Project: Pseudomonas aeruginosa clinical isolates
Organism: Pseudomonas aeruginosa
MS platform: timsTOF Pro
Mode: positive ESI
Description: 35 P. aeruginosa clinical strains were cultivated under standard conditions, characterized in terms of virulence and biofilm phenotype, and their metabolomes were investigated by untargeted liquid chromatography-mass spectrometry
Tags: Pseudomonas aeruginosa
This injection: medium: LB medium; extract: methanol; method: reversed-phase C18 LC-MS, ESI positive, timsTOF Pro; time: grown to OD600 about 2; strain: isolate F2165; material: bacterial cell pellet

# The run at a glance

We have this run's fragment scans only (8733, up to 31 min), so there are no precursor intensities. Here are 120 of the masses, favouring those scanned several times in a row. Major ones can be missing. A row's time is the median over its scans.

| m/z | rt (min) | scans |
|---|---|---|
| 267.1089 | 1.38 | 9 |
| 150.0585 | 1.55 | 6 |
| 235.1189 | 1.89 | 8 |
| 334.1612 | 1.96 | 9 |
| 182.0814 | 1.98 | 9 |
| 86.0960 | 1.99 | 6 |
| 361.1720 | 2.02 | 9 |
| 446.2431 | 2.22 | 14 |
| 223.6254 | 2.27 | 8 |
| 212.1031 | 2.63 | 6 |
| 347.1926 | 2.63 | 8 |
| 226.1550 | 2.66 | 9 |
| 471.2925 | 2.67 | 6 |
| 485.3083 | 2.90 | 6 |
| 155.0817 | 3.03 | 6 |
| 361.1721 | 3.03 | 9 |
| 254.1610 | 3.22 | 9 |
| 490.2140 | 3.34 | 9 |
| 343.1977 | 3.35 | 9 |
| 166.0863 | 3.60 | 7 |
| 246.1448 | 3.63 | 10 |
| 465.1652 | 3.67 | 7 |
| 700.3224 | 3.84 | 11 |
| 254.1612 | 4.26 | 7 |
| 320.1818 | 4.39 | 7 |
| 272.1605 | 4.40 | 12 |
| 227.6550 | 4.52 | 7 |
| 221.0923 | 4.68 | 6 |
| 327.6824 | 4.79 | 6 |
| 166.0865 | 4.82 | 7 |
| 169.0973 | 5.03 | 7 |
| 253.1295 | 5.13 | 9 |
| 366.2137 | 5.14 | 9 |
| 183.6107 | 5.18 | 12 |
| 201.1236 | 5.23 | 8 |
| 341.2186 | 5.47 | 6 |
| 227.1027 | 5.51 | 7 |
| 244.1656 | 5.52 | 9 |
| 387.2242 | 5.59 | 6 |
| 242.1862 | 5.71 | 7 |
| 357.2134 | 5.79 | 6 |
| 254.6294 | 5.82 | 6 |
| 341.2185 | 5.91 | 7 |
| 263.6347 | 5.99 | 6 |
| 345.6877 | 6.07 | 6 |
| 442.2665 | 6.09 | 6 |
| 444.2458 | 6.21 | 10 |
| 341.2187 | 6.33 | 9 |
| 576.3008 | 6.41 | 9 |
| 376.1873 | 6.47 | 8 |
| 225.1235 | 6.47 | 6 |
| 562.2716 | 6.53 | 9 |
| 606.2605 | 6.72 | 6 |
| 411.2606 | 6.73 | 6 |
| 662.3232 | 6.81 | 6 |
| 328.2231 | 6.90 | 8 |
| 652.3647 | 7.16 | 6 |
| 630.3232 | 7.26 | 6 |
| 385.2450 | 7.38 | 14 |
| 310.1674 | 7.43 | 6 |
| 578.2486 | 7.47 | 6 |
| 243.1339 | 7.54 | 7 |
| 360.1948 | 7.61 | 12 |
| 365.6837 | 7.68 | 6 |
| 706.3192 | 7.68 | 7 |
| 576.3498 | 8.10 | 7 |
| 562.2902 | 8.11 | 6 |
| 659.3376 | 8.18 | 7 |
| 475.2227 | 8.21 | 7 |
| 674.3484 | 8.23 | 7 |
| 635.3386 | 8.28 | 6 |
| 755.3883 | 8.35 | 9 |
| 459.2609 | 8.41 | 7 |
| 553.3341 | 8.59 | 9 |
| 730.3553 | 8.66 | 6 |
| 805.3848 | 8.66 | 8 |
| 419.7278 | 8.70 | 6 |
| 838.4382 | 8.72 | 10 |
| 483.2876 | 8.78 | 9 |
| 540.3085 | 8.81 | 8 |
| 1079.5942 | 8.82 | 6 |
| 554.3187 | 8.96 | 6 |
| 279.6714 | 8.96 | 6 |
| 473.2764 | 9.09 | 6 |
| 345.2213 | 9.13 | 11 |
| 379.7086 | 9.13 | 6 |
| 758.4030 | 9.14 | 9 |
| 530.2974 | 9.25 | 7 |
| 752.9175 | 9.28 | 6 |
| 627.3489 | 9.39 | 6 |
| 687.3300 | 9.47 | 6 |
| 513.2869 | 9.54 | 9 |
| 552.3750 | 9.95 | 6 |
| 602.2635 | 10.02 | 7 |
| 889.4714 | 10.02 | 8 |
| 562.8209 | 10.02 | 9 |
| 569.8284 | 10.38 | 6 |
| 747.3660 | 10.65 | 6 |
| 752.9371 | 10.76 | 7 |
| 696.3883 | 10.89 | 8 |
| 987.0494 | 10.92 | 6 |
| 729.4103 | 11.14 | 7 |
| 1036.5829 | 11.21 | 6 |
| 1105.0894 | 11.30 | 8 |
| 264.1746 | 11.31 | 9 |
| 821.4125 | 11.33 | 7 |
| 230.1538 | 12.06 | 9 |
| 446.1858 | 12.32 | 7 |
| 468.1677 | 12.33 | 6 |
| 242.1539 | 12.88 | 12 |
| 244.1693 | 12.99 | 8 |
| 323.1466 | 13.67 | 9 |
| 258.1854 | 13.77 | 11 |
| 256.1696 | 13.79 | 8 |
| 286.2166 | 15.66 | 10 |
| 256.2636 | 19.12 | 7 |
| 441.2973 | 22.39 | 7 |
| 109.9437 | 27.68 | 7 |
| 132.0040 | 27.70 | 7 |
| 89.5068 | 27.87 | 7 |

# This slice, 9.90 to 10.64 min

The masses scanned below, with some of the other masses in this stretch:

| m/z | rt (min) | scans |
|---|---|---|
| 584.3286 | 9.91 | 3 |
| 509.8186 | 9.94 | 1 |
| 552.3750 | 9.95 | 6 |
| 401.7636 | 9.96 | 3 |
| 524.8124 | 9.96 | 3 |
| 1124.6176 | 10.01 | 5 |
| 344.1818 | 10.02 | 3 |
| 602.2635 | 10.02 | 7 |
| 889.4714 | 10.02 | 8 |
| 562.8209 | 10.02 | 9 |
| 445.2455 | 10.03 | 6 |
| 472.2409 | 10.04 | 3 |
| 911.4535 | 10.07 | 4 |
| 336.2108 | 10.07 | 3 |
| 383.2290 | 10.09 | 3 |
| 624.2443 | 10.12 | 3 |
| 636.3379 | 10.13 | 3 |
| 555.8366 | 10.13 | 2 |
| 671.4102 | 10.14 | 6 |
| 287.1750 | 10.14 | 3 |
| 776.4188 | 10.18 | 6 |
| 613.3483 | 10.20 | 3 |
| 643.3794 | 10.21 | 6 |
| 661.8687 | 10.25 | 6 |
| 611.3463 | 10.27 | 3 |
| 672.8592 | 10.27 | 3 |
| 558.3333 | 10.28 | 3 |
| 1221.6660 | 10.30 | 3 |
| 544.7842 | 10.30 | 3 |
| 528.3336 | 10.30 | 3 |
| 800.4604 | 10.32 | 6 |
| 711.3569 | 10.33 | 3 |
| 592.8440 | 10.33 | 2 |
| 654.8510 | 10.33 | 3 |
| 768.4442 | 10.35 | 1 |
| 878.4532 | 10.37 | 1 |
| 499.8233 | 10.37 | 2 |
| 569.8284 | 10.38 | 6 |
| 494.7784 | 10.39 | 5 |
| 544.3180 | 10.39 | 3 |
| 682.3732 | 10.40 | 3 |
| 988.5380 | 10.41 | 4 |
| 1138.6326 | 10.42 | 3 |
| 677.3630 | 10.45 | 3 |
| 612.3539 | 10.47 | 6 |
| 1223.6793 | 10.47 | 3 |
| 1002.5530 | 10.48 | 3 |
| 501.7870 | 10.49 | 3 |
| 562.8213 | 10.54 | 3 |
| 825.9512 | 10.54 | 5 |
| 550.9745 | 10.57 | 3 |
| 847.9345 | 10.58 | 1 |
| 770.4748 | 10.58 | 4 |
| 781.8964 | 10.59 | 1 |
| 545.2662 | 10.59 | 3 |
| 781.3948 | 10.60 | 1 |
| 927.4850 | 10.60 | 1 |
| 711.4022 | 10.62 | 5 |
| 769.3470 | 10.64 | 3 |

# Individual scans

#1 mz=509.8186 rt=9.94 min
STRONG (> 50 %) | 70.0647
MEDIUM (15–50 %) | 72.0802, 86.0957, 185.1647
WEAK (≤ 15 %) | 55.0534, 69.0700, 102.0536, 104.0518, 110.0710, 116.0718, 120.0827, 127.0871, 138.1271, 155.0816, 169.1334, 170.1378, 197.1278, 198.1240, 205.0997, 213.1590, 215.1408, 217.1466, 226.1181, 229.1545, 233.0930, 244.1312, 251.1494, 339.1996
By mass alone: 155.0816 C7H11N2O2+, 110.0710 C5H8N3+, 72.0802 C4H10N+, 70.0647 C4H8N+. Possible markers: 70.0647 (proline immonium).

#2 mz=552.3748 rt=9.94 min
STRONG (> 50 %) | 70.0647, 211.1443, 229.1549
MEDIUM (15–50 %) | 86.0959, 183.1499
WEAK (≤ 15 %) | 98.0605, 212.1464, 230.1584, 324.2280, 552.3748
Likely formula C28H49N5O6 ([M+H]+, ion C28H50N5O6+). Confidence 0.93. Likely class: Carboxylic acids and derivatives.
Peaks: m/z 552.3748 C28H50N5O6+ precursor | m/z 324.2280 C17H30N3O3+ | m/z 229.1549 C11H21N2O3+ | m/z 211.1443 C11H19N2O2+ | m/z 183.1499 C10H19N2O+ | m/z 98.0605 C5H8NO+ | m/z 86.0959 C5H12N+ | m/z 70.0647 C4H8N+
Chance of each structure for C28H49N5O6 [M+H]+: CC(C)CC(N)C(=O)N1CCCC1C(=O)NC(CC(C)C)C(=O)N1CCCC1C(=O)NC(CC(C)C)C(=O)O 0.23 | CCC(C)C(N)C(=O)N1CCCC1C(=O)NC(C(=O)N1CCCC1C(=O)NC(C(=O)O)C(C)CC)C(C)CC (in silico) 0.08 | other 0.69

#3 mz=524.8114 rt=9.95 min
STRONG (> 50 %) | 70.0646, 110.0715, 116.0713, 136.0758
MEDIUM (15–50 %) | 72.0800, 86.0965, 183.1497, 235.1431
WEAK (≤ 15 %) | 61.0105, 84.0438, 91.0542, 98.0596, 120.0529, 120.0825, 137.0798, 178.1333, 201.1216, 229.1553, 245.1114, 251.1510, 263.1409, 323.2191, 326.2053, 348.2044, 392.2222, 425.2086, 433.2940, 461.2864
By mass alone: 136.0758 C8H10NO+, 116.0713 C5H10NO2+, 110.0715 C5H8N3+, 86.0965 C5H12N+, 84.0438 C4H6NO+, 70.0646 C4H8N+. Possible markers: 136.0758 (tyrosine immonium), 110.0715 (histidine immonium), 86.0965 (leucine or isoleucine immonium).

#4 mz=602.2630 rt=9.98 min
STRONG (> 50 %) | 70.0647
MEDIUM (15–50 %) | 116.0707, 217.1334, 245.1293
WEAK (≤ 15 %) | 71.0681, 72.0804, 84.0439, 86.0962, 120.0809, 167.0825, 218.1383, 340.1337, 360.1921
Likely formula C29H39N5O7S ([M+H]+, ion C29H40N5O7S+). Confidence 0.96. Likely class: Polypeptides.
Peaks: m/z 340.1337 C15H22N3O4S+ | m/z 245.1293 C14H17N2O2+ | m/z 217.1334 C13H17N2O+ | m/z 167.0825 C8H11N2O2+ | m/z 120.0809 C8H10N+ | m/z 116.0707 C5H10NO2+ | m/z 86.0962 C5H12N+ | m/z 84.0439 C4H6NO+ | m/z 72.0804 C4H10N+ | m/z 70.0647 C4H8N+
Chance of each structure for C29H39N5O7S [M+H]+: CSCCC(NC(=O)C1CCC(=O)N1)C(=O)N1CCCC1C(=O)NC(Cc1ccccc1)C(=O)N1CCCC1C(=O)O (in silico) 0.21 | other 0.79

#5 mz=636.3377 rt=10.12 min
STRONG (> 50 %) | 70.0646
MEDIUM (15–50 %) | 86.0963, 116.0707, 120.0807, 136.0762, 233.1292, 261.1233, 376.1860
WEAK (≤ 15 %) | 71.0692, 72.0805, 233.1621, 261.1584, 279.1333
Likely formula C34H45N5O7 ([M+H]+, ion C34H46N5O7+). Confidence 0.97.
Peaks: m/z 376.1860 C19H26N3O5+ | m/z 279.1333 C14H19N2O4+ | m/z 261.1233 C14H17N2O3+ | m/z 233.1292 C13H17N2O2+ | m/z 136.0762 C8H10NO+ | m/z 120.0807 C8H10N+ | m/z 116.0707 C5H10NO2+ | m/z 86.0963 C5H12N+ | m/z 72.0805 C4H10N+ | m/z 70.0646 C4H8N+
Chance of each structure for C34H45N5O7 [M+H]+: CCC(C)C(NC(=O)C(N)Cc1ccccc1)C(=O)N1CCCC1C(=O)NC(Cc1ccc(O)cc1)C(=O)N1CCCC1C(=O)O (in silico) 0.07 | CC(C)CC(NC(=O)C(N)Cc1ccccc1)C(=O)N1CCCC1C(=O)NC(Cc1ccc(O)cc1)C(=O)N1CCCC1C(=O)O (in silico) 0.03 | other 0.90

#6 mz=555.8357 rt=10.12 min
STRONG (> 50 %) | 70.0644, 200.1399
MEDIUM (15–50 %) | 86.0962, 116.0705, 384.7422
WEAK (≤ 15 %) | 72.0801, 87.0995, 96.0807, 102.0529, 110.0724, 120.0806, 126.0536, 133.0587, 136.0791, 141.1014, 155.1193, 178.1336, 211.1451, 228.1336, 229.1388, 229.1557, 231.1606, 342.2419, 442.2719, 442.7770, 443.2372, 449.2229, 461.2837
By mass alone: 120.0806 C8H10N+, 116.0705 C5H10NO2+, 96.0807 C6H10N+, 86.0962 C5H12N+. Possible markers: 86.0962 (leucine or isoleucine immonium).

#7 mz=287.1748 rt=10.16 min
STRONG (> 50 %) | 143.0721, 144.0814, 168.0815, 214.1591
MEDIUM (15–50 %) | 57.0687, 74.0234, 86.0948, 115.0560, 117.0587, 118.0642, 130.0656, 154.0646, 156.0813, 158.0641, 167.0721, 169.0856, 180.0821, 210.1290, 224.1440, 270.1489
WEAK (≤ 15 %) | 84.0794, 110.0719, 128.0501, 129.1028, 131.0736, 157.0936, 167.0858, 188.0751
Likely formula C17H22N2O2 ([M+H]+, ion C17H23N2O2+). Confidence 0.87.
Peaks: m/z 270.1489 C17H20NO2+ (loss of NH3) | m/z 224.1440 C16H18N+ (loss of CH5NO2) | m/z 214.1591 C15H20N+ (loss of C2H3NO2) | m/z 168.0815 C12H10N+ (loss of C5H13NO2) | m/z 167.0858 C13H11+ (loss of C4H12N2O2) | m/z 156.0813 C11H10N+ (loss of C6H13NO2) | m/z 154.0646 C11H8N+ (loss of C6H15NO2) | m/z 144.0814 C10H10N+ (loss of C7H13NO2) | m/z 131.0736 C9H9N+• | m/z 130.0656 C9H8N+ (loss of C8H15NO2) | m/z 129.1028 C6H13N2O+ (loss of C11H10O) | m/z 128.0501 C9H6N+ (loss of C8H17NO2) | m/z 74.0234 C2H4NO2+
Chance of each structure for C17H22N2O2 [M+H]+: CCCCC1NC(C(=O)OC)Cc2c1[nH]c1ccccc21 0.10 | CCC(CC)C1NC(C(=O)O)Cc2c1[nH]c1ccccc21 0.06 | COC(=O)C1Cc2c([nH]c3ccccc23)C(CC(C)C)N1 0.06 | CCCCCC1NC(C(=O)O)Cc2c1[nH]c1ccccc21 0.04 | other 0.74

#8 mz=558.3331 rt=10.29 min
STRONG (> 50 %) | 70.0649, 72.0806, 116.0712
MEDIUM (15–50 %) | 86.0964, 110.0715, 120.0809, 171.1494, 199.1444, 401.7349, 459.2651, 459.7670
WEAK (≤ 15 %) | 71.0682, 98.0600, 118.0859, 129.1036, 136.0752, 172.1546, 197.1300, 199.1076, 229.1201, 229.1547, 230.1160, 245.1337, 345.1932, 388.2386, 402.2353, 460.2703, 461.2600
Tentative formulas, best first: C34H44N3O4+ 0.22. By mass alone: 171.1494 C9H19N2O+, 120.0809 C8H10N+, 118.0859 C5H12NO2+, 116.0712 C5H10NO2+, 110.0715 C5H8N3+, 98.0600 C5H8NO+, 86.0964 C5H12N+, 72.0806 C4H10N+, 70.0649 C4H8N+. Possible markers: 120.0809 (phenylalanine immonium), 110.0715 (histidine immonium), 86.0964 (leucine or isoleucine immonium).

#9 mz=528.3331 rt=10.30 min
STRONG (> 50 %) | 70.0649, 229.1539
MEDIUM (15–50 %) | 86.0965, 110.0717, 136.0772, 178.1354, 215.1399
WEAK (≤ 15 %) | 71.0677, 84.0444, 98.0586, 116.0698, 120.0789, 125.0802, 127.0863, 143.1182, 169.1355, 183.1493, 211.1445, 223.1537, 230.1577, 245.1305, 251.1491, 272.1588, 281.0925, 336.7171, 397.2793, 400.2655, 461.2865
By mass alone: 143.1182 C7H15N2O+, 86.0965 C5H12N+, 84.0444 C4H6NO+, 70.0649 C4H8N+. Possible markers: 86.0965 (leucine or isoleucine immonium), 70.0649 (proline immonium).

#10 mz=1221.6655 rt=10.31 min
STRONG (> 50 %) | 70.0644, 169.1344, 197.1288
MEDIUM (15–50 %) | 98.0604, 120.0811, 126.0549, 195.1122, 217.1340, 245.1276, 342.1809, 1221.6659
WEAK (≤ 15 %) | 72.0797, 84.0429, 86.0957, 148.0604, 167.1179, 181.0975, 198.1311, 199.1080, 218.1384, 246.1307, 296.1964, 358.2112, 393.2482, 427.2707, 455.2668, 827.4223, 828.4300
By mass alone: 169.1344 C9H17N2O+, 126.0549 C6H8NO2+, 120.0811 C8H10N+, 98.0604 C5H8NO+. Possible markers: 120.0811 (phenylalanine immonium).

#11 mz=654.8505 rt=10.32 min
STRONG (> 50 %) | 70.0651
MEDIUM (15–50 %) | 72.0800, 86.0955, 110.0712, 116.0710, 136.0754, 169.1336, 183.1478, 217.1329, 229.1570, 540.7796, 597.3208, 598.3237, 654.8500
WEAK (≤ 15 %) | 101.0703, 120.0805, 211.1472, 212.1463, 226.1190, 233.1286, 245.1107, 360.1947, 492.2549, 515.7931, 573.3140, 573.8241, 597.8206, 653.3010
By mass alone: 169.1336 C9H17N2O+, 120.0805 C8H10N+, 116.0710 C5H10NO2+, 110.0712 C5H8N3+, 70.0651 C4H8N+. Possible markers: 110.0712 (histidine immonium), 70.0651 (proline immonium).

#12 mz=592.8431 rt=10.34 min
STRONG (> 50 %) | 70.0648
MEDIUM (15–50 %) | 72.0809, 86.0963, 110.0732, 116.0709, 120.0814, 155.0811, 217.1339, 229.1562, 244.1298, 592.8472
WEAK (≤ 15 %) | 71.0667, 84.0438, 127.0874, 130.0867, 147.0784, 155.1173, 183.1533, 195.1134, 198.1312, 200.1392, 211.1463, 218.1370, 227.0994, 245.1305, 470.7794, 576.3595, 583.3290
By mass alone: 130.0867 C6H12NO2+, 127.0874 C6H11N2O+, 120.0814 C8H10N+, 116.0709 C5H10NO2+, 86.0963 C5H12N+, 84.0438 C4H6NO+, 72.0809 C4H10N+, 70.0648 C4H8N+. Possible markers: 120.0814 (phenylalanine immonium), 86.0963 (leucine or isoleucine immonium), 70.0648 (proline immonium).

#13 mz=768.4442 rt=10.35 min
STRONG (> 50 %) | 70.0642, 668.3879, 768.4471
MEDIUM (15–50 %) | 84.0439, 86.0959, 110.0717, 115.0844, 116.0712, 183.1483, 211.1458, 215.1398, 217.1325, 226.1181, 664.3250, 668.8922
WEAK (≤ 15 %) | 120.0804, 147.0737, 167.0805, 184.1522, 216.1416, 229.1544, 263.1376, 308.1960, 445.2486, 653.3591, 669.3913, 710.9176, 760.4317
By mass alone: 120.0804 C8H10N+, 116.0712 C5H10NO2+, 86.0959 C5H12N+, 84.0439 C4H6NO+. Possible markers: 86.0959 (leucine or isoleucine immonium), 84.0439 (glutamate or glutamine fragment).

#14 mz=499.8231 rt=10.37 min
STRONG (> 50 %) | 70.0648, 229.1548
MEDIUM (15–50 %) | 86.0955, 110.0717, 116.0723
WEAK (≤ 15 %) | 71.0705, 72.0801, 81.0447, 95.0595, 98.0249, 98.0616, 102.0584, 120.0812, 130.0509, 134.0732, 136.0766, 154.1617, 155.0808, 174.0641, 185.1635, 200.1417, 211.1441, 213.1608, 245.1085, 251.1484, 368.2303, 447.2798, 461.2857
By mass alone: 120.0812 C8H10N+, 70.0648 C4H8N+. Possible markers: 70.0648 (proline immonium).

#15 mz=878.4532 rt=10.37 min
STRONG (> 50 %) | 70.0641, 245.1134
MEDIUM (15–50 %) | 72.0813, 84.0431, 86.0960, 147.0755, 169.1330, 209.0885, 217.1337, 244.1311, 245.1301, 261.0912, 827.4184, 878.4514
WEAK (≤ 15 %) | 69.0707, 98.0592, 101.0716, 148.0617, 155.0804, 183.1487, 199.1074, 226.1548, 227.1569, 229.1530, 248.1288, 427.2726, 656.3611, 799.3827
By mass alone: 101.0716 C4H9N2O+, 86.0960 C5H12N+, 72.0813 C4H10N+. Possible markers: 86.0960 (leucine or isoleucine immonium).

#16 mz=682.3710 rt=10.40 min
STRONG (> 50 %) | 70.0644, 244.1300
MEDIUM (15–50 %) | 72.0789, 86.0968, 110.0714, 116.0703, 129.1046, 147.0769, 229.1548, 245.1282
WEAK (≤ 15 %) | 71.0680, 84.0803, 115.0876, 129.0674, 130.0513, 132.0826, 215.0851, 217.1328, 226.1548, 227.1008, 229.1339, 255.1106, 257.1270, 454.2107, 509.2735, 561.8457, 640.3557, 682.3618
By mass alone: 147.0769 C5H11N2O3+, 116.0703 C5H10NO2+, 110.0714 C5H8N3+, 86.0968 C5H12N+, 84.0803 C5H10N+. Possible markers: 110.0714 (histidine immonium), 86.0968 (leucine or isoleucine immonium).

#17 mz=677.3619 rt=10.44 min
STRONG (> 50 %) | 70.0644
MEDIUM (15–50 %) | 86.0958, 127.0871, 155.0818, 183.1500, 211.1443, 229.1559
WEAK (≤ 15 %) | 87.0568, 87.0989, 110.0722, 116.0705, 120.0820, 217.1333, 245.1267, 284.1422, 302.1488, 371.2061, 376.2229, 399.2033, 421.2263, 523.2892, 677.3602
Likely formula C36H48N6O7 ([M+H]+, ion C36H49N6O7+). Confidence 0.94.
Peaks: m/z 677.3602 C36H49N6O7+ precursor | m/z 523.2892 C24H39N6O7+ (loss of C12H10) | m/z 399.2033 C21H27N4O4+ | m/z 376.2229 C20H30N3O4+ | m/z 371.2061 C19H31O7+ | m/z 229.1559 C11H21N2O3+ | m/z 217.1333 C13H17N2O+ | m/z 211.1443 C11H19N2O2+ | m/z 183.1500 C10H19N2O+ | m/z 155.0818 C7H11N2O2+ | m/z 127.0871 C6H11N2O+ | m/z 116.0705 C5H10NO2+ | m/z 110.0722 C5H8N3+ | m/z 86.0958 C5H12N+ | m/z 70.0644 C4H8N+

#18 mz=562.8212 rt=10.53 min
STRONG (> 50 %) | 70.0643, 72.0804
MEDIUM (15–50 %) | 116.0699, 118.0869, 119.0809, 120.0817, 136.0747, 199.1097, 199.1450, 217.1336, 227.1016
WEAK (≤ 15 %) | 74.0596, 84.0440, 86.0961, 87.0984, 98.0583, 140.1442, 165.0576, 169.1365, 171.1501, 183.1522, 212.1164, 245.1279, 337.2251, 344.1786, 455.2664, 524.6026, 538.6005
By mass alone: 171.1501 C9H19N2O+, 140.1442 C9H18N+, 118.0869 C5H12NO2+, 86.0961 C5H12N+, 84.0440 C4H6NO+, 74.0596 C3H8NO+, 72.0804 C4H10N+.

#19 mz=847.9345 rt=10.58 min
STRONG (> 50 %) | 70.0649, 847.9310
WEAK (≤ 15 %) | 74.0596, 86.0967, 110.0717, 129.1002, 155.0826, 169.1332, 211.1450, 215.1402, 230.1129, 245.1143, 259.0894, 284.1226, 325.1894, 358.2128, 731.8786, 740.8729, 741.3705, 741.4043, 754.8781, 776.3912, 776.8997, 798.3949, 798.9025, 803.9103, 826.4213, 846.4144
By mass alone: 86.0967 C5H12N+, 74.0596 C3H8NO+, 70.0649 C4H8N+. Possible markers: 86.0967 (leucine or isoleucine immonium), 70.0649 (proline immonium).

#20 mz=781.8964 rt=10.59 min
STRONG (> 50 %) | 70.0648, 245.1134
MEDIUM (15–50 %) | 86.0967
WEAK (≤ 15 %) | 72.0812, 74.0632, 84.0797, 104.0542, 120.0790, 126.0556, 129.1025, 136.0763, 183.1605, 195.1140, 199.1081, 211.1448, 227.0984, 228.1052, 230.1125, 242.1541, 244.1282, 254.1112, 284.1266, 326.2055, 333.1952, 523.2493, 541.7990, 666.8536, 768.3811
By mass alone: 136.0763 C8H10NO+, 129.1025 C6H13N2O+, 126.0556 C6H8NO2+, 86.0967 C5H12N+, 72.0812 C4H10N+, 70.0648 C4H8N+. Possible markers: 86.0967 (leucine or isoleucine immonium), 70.0648 (proline immonium).

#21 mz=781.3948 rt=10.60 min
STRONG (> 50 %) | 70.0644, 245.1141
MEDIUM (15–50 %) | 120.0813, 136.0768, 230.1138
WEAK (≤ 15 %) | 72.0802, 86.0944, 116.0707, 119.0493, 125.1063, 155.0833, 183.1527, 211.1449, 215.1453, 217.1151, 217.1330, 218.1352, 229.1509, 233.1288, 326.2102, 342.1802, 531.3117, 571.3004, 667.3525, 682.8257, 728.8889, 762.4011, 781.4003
By mass alone: 120.0813 C8H10N+, 116.0707 C5H10NO2+, 72.0802 C4H10N+. Possible markers: 120.0813 (phenylalanine immonium).

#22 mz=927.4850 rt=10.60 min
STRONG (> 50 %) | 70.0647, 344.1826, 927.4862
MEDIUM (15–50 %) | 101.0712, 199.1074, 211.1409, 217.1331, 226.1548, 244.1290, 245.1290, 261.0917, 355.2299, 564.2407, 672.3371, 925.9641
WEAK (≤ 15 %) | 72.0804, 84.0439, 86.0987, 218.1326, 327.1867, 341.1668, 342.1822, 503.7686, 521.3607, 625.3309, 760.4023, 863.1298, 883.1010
By mass alone: 101.0712 C4H9N2O+, 84.0439 C4H6NO+, 72.0804 C4H10N+, 70.0647 C4H8N+. Possible markers: 84.0439 (glutamate or glutamine fragment), 70.0647 (proline immonium).

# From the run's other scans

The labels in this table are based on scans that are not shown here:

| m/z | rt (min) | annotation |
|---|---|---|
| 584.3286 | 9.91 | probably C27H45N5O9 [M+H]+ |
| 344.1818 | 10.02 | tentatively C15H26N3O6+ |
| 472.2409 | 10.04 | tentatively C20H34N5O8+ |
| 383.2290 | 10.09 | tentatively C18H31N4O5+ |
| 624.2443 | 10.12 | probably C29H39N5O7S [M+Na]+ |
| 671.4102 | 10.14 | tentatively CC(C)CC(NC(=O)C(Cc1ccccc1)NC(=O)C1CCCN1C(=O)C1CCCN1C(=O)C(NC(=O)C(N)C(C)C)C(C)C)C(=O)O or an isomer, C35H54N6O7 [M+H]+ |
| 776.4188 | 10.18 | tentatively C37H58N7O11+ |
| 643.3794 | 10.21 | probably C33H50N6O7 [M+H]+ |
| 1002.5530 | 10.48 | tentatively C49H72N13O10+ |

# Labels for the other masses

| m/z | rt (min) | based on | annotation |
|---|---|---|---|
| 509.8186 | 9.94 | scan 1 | not assigned |
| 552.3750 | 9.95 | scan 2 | probably C28H49N5O6 [M+H]+ |
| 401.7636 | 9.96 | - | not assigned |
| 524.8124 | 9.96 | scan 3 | not assigned |
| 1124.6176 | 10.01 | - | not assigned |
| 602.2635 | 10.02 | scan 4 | probably C29H39N5O7S [M+H]+ |
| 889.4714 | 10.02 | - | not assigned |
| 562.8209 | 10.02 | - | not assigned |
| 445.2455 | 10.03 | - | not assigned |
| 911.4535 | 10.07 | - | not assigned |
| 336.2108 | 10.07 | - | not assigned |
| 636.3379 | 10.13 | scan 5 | probably C34H45N5O7 [M+H]+ |
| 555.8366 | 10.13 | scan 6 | not assigned |
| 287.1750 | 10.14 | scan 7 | probably C17H22N2O2 [M+H]+ |
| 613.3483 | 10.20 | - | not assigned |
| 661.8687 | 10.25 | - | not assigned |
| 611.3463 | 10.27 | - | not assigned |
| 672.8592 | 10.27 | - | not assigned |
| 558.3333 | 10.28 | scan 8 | not assigned |
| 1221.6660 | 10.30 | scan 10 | not assigned |
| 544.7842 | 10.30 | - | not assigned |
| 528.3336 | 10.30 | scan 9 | not assigned |
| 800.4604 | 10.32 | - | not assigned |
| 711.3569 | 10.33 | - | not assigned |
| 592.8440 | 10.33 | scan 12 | not assigned |
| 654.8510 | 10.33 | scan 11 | not assigned |
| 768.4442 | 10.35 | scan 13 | not assigned |
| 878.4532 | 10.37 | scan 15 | not assigned |
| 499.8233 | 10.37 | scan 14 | not assigned |
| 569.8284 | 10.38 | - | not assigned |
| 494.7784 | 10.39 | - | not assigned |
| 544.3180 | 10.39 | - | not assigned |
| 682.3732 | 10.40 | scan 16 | not assigned |
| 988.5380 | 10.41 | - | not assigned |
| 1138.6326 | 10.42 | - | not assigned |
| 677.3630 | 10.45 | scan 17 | probably C36H48N6O7 [M+H]+ |
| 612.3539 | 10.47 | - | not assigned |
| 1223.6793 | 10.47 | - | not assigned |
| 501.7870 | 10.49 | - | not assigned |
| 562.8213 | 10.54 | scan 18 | not assigned |
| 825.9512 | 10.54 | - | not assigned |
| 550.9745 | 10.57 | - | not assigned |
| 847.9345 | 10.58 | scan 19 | not assigned |
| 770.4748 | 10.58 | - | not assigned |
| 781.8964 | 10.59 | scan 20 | not assigned |
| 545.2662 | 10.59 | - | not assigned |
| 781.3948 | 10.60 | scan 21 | not assigned |
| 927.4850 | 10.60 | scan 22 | not assigned |
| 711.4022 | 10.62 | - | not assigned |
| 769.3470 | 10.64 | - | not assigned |